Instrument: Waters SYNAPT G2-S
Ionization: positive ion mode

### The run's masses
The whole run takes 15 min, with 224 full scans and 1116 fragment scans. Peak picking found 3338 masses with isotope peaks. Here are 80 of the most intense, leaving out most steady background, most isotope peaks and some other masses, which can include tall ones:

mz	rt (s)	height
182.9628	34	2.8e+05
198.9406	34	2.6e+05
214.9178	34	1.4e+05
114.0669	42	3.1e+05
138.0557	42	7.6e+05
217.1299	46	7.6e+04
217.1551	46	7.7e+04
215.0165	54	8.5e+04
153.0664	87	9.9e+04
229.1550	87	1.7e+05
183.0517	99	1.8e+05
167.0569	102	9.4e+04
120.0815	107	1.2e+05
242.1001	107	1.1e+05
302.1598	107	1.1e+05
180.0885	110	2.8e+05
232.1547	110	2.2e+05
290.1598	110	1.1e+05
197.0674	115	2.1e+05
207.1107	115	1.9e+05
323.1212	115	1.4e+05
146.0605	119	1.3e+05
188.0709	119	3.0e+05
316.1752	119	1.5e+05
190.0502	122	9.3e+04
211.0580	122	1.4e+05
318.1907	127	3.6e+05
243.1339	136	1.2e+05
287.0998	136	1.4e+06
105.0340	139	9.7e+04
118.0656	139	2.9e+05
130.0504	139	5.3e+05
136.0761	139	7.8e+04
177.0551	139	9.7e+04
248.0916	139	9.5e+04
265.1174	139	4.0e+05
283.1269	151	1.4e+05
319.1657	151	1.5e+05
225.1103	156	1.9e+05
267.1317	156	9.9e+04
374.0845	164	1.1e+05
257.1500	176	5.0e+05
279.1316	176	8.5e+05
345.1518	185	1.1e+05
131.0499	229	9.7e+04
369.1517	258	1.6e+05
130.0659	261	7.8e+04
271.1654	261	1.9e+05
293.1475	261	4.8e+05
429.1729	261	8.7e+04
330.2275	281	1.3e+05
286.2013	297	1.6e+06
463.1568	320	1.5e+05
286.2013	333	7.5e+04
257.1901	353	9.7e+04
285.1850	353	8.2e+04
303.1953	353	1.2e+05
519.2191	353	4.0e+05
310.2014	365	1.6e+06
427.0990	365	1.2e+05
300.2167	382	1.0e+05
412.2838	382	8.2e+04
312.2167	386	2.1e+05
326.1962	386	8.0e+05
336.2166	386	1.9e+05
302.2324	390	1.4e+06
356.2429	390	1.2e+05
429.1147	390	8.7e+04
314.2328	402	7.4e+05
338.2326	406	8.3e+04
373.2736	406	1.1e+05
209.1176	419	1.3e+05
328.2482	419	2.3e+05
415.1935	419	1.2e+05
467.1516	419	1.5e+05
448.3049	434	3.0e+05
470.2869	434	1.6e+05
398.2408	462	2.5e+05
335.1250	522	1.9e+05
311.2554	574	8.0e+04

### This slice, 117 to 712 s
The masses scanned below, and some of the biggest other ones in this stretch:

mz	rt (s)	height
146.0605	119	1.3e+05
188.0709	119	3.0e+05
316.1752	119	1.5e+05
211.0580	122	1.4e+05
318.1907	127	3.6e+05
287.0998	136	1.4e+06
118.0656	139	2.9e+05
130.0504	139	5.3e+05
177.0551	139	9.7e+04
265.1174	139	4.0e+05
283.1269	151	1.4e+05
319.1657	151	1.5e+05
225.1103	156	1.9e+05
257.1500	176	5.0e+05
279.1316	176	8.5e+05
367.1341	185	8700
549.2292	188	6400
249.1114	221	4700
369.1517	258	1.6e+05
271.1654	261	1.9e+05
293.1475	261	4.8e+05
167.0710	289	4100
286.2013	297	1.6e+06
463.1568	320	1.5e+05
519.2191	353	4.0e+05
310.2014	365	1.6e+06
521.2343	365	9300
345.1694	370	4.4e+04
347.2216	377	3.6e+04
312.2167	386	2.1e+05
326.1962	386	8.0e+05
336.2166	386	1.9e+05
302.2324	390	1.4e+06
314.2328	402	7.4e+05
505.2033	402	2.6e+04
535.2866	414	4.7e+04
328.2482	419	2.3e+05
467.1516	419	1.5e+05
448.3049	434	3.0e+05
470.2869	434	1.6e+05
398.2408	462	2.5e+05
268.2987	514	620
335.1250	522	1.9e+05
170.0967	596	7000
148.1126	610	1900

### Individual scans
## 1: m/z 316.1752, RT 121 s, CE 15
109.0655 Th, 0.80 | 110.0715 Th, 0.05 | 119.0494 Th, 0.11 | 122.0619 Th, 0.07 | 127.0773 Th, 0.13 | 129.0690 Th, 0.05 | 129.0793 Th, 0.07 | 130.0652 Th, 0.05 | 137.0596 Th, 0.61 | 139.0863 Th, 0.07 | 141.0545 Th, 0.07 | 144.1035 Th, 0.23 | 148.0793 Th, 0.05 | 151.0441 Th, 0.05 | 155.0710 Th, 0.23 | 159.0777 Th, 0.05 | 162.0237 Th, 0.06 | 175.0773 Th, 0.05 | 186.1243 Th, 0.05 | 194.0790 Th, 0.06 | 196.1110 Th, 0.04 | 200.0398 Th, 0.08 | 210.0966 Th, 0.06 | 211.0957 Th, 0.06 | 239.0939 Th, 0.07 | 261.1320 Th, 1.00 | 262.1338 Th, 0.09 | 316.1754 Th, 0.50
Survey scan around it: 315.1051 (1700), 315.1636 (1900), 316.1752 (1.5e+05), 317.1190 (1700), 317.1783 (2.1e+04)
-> Ion formula C15H26NO6+; adduct and structure open. Class: Fatty Acyls.

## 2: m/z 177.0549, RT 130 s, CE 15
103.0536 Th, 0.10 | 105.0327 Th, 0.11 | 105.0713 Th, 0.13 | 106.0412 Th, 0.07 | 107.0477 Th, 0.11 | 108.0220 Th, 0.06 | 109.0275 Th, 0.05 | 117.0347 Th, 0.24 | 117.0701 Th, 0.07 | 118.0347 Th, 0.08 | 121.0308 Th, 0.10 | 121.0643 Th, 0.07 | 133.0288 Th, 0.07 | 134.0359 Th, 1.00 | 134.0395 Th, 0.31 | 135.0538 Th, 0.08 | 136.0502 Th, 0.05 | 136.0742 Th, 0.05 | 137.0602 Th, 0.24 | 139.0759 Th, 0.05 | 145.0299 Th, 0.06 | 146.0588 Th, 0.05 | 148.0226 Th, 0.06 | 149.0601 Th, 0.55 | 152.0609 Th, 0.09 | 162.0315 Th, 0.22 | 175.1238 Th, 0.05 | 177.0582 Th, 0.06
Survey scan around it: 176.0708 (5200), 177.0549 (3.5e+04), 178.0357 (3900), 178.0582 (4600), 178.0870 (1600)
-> Ion formula C10H9O3+; adduct and structure open.

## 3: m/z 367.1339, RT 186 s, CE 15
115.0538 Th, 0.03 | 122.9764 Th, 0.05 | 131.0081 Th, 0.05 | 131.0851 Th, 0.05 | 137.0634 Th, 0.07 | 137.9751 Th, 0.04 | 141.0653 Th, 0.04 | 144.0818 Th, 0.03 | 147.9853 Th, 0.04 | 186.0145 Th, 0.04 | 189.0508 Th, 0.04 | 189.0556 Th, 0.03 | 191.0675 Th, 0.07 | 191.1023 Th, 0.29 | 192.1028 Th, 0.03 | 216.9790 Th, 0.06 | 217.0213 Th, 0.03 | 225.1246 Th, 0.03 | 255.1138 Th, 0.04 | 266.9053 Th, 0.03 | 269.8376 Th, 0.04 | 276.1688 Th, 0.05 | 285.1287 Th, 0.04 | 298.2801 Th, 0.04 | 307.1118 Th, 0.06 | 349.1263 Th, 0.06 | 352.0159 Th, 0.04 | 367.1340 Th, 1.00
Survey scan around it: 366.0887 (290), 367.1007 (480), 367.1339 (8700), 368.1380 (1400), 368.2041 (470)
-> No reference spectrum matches. Formula: undetermined. Neutral losses: C2H4O2 to 307.1118, C6H8O6 to 191.1023. By mass alone: 144.0818 C10H10N+.

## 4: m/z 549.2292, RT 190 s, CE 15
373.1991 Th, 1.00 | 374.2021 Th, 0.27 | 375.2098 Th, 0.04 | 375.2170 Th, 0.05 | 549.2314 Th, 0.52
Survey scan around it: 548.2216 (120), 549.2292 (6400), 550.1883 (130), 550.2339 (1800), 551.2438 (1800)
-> C26H38NaO11+; most likely C26H38O11 as [M+Na]+. No structure assigned.
Chance of each structure for C26H38O11 [M+Na]+: CC12CCC(OC3OC(C(=O)O)C(O)C(O)C3O)CC1CCC1C2C(=O)CC2(C)C1CCC2(O)C(=O)O, p=48% | CC12CC(=O)C(OC3OC(C(=O)O)C(O)C(O)C3O)CC1CCC1C2CCC2(C)C1CCC2(O)C(=O)O, p=7% | something else, p=45%

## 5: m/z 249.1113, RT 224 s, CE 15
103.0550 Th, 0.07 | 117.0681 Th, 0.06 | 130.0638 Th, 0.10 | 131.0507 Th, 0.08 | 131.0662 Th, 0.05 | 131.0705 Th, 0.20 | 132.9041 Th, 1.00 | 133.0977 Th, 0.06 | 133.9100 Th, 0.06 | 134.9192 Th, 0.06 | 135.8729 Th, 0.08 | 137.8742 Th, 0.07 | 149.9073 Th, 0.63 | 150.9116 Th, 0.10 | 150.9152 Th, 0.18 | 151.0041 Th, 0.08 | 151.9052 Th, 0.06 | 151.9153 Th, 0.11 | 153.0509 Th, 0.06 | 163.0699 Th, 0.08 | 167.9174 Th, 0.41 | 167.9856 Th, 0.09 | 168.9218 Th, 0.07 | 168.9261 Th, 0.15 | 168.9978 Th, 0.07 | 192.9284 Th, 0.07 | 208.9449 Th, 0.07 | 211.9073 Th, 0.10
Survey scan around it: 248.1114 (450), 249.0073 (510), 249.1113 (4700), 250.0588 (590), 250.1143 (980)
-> Ion formula probably C14H17O4+. This ion alone may not settle the call. Some main peaks are unassigned, so the spectrum may be mixed.

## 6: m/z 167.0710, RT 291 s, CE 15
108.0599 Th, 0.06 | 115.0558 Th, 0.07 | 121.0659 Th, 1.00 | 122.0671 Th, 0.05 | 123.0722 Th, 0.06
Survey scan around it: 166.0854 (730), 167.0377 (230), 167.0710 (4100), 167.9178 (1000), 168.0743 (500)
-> C9H11O3+; most likely C9H10O3 as [M+H]+. No structure assigned.
Chance of each structure for C9H10O3 [M+H]+: 3-Methoxyphenylacetic acid, COc1cccc(CC(=O)O)c1, p=21% | something else, p=79%

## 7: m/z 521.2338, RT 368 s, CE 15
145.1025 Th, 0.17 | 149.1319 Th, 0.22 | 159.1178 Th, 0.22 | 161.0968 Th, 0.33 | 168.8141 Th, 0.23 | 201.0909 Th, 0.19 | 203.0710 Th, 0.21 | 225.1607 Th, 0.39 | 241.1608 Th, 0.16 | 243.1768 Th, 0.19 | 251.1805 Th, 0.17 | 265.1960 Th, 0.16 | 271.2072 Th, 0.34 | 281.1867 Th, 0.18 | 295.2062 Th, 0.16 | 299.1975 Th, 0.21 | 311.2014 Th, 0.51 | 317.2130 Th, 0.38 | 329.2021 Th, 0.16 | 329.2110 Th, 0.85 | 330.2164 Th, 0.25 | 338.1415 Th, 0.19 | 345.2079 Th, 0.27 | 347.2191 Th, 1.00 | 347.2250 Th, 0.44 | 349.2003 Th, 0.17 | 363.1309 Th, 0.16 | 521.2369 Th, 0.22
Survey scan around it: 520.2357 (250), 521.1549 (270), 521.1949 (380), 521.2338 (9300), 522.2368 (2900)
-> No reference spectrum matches. Ranked ion formulas (unconfirmed): C22H37N2O12+ 0.19. By mass alone: 159.1178 C12H15+, 145.1025 C11H13+.

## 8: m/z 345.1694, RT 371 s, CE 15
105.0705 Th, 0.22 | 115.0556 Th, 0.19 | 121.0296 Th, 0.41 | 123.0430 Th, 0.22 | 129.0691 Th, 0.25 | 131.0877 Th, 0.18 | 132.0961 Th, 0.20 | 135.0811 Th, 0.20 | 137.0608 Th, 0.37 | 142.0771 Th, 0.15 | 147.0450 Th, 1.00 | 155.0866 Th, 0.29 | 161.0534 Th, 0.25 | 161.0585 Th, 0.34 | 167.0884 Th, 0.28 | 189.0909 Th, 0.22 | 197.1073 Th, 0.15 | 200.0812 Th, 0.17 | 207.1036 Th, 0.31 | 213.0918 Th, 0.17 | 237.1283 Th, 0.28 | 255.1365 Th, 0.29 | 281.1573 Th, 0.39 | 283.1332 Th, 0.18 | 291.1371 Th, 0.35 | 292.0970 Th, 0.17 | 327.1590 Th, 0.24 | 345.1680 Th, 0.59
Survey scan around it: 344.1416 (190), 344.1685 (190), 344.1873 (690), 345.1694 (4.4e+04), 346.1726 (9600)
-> Ion formula C20H25O5+; adduct and structure open.

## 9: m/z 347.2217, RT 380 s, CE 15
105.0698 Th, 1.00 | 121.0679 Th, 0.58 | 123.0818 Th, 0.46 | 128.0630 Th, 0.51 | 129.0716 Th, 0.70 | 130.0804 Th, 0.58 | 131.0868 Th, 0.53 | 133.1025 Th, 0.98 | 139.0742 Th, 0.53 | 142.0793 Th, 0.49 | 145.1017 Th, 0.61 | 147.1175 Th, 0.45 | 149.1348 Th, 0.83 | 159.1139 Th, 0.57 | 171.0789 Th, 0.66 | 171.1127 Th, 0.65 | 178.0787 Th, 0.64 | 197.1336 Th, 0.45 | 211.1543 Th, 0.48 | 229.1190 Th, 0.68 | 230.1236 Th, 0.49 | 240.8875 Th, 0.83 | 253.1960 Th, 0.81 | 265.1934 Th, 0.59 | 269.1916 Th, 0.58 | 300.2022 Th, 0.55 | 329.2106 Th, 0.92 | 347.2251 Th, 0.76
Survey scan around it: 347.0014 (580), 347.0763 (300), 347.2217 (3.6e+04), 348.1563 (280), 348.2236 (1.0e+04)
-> Ion formula C21H31O4+; adduct and structure open.

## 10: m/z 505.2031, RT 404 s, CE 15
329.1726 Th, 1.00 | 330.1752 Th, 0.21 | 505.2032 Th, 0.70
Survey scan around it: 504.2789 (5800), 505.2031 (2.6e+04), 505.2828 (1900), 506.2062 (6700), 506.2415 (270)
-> C24H34NaO10+; most likely C24H34O10 as [M+Na]+. No structure assigned.

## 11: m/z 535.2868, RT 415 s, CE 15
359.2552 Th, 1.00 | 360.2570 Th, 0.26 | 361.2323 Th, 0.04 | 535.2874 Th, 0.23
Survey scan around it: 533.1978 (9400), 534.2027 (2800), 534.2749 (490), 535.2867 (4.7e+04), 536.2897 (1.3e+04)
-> C27H44NaO9+; most likely C27H44O9 as [M+Na]+. No structure assigned. Class: Steroids and steroid derivatives.
Chance of each structure for C27H44O9 [M+Na]+: Pregnanetriol 3a-O-b-glucuronide, CC(O)C1(O)CCC2C3CCC4CC(OC5OC(C(=O)O)C(O)C(O)C5O)CCC4(C)C3CCC21C, p=9% | CC(O)C1CCC2C3CC(O)C4CC(OC5OC(C(=O)O)C(O)C(O)C5O)CCC4(C)C3CCC12C, p=4% | something else, p=87%

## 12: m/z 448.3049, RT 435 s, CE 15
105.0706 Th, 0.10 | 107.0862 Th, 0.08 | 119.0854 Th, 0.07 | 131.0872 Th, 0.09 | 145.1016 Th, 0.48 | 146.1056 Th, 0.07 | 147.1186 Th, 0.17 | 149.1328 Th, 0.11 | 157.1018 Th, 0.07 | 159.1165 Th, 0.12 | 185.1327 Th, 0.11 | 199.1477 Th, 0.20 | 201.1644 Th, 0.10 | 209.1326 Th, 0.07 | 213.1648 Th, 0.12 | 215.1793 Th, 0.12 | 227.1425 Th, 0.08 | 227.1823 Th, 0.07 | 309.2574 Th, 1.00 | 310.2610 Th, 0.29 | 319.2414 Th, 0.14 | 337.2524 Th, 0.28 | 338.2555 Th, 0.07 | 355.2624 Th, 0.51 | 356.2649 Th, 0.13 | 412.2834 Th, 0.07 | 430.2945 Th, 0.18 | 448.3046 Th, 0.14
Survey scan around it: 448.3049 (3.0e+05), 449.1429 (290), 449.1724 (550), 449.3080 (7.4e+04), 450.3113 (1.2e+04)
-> C26H42NO5+; most likely C26H41NO5 as [M+H]+. No structure assigned. Class: Steroids and steroid derivatives.
Chance of each structure for C26H41NO5 [M+H]+: CC(CCC(=O)NCC(=O)O)C1CCC2C3CCC4CC(O)CCC4(C)C3CC(=O)C12C (in silico), p=12% | something else, p=88%

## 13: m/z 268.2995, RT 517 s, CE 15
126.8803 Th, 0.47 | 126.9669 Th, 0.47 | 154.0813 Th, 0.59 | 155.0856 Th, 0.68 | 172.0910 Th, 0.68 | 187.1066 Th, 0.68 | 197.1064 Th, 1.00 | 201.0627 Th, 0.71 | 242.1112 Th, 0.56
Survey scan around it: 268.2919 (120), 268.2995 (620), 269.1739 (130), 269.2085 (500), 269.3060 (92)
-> Ion formula probably C18H38N+. Possibly formed in the source. Some main peaks are unassigned, so the spectrum may be mixed. The spectrum may be mixed.

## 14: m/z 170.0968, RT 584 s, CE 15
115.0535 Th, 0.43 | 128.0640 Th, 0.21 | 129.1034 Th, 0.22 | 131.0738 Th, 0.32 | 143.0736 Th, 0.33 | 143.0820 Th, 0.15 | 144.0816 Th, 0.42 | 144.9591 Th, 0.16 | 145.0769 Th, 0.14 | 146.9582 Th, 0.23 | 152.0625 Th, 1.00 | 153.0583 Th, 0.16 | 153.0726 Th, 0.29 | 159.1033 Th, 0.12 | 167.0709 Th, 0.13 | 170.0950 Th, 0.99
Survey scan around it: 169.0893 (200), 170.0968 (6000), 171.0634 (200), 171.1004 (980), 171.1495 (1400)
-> Ion formula C12H12N+; adduct and structure open.

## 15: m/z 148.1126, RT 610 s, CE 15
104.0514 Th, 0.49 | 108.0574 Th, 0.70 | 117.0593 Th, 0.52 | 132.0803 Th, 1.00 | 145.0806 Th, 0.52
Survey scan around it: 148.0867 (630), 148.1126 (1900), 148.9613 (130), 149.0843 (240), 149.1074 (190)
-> Ion formula probably C10H14N+. Some main peaks are unassigned, so the spectrum may be mixed. The spectrum may be mixed.

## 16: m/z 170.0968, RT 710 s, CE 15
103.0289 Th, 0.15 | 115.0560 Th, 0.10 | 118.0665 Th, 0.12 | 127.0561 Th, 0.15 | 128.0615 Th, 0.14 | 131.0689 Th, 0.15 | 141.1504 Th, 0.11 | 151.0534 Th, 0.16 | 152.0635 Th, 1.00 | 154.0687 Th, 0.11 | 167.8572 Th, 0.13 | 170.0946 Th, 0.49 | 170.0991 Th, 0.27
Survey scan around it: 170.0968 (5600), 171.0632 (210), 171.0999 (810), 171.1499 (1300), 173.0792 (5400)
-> Ion formula C12H12N+; adduct and structure open.

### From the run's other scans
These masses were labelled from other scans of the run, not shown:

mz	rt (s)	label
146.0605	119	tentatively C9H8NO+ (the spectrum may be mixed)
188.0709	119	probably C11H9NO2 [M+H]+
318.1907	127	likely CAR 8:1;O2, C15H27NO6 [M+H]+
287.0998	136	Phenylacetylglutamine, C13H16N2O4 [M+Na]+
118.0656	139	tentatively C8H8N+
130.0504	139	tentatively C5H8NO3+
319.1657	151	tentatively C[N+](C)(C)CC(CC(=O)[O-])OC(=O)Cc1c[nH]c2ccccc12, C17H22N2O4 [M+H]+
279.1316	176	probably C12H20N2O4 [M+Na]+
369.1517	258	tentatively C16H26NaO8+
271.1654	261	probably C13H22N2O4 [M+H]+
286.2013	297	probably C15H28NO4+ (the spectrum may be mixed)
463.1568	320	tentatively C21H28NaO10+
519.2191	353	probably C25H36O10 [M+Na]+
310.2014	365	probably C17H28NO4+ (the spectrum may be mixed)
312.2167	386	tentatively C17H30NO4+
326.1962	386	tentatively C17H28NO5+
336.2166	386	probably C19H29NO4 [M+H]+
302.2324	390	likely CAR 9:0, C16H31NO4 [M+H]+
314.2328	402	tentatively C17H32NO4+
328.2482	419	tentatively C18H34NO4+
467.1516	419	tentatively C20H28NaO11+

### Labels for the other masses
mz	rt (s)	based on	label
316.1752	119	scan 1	C15H26NO6+
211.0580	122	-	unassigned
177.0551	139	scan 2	C10H9O3+
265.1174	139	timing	probably [M+H]+ of the molecule that gives 287.0998 (Phenylacetylglutamine)
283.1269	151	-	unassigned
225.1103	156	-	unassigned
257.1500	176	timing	probably [M+H]+ of the molecule that gives 279.1316 (C12H20N2O4)
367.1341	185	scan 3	unassigned
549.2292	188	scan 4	probably C26H38O11 [M+Na]+
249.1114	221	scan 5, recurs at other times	tentatively C14H17O4+ (the spectrum may be mixed) (perhaps background, or a peak's tail)
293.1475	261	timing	probably [M+Na]+ of the molecule that gives 271.1654 (C13H22N2O4)
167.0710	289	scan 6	probably C9H10O3 [M+H]+
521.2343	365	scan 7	unassigned
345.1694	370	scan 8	C20H25O5+
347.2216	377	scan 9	C21H31O4+
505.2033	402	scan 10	probably C24H34O10 [M+Na]+
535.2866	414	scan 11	probably C27H44O9 [M+Na]+
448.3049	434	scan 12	probably C26H41NO5 [M+H]+
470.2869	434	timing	probably [M+Na]+ of the molecule that gives 448.3049 (C26H41NO5)
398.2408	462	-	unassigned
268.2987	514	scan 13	tentatively C18H38N+ (the spectrum may be mixed)
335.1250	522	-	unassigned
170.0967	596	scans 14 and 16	C12H12N+
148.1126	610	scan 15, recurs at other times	tentatively C10H14N+ (the spectrum may be mixed) (perhaps background, or a peak's tail)

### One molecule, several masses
- At 136 s, 2 masses probably come from one molecule, Phenylacetylglutamine (C13H16N2O4): 287.0998 [M+Na]+ and 265.1174 [M+H]+.
- At 176 s, 2 masses probably come from one molecule, C12H20N2O4: 279.1316 [M+Na]+ and 257.1500 [M+H]+.
- At 261 s, 2 masses probably come from one molecule, C13H22N2O4: 271.1654 [M+H]+ and 293.1475 [M+Na]+.
- At 434 s, 2 masses probably come from one molecule, C26H41NO5: 448.3049 [M+H]+ and 470.2869 [M+Na]+.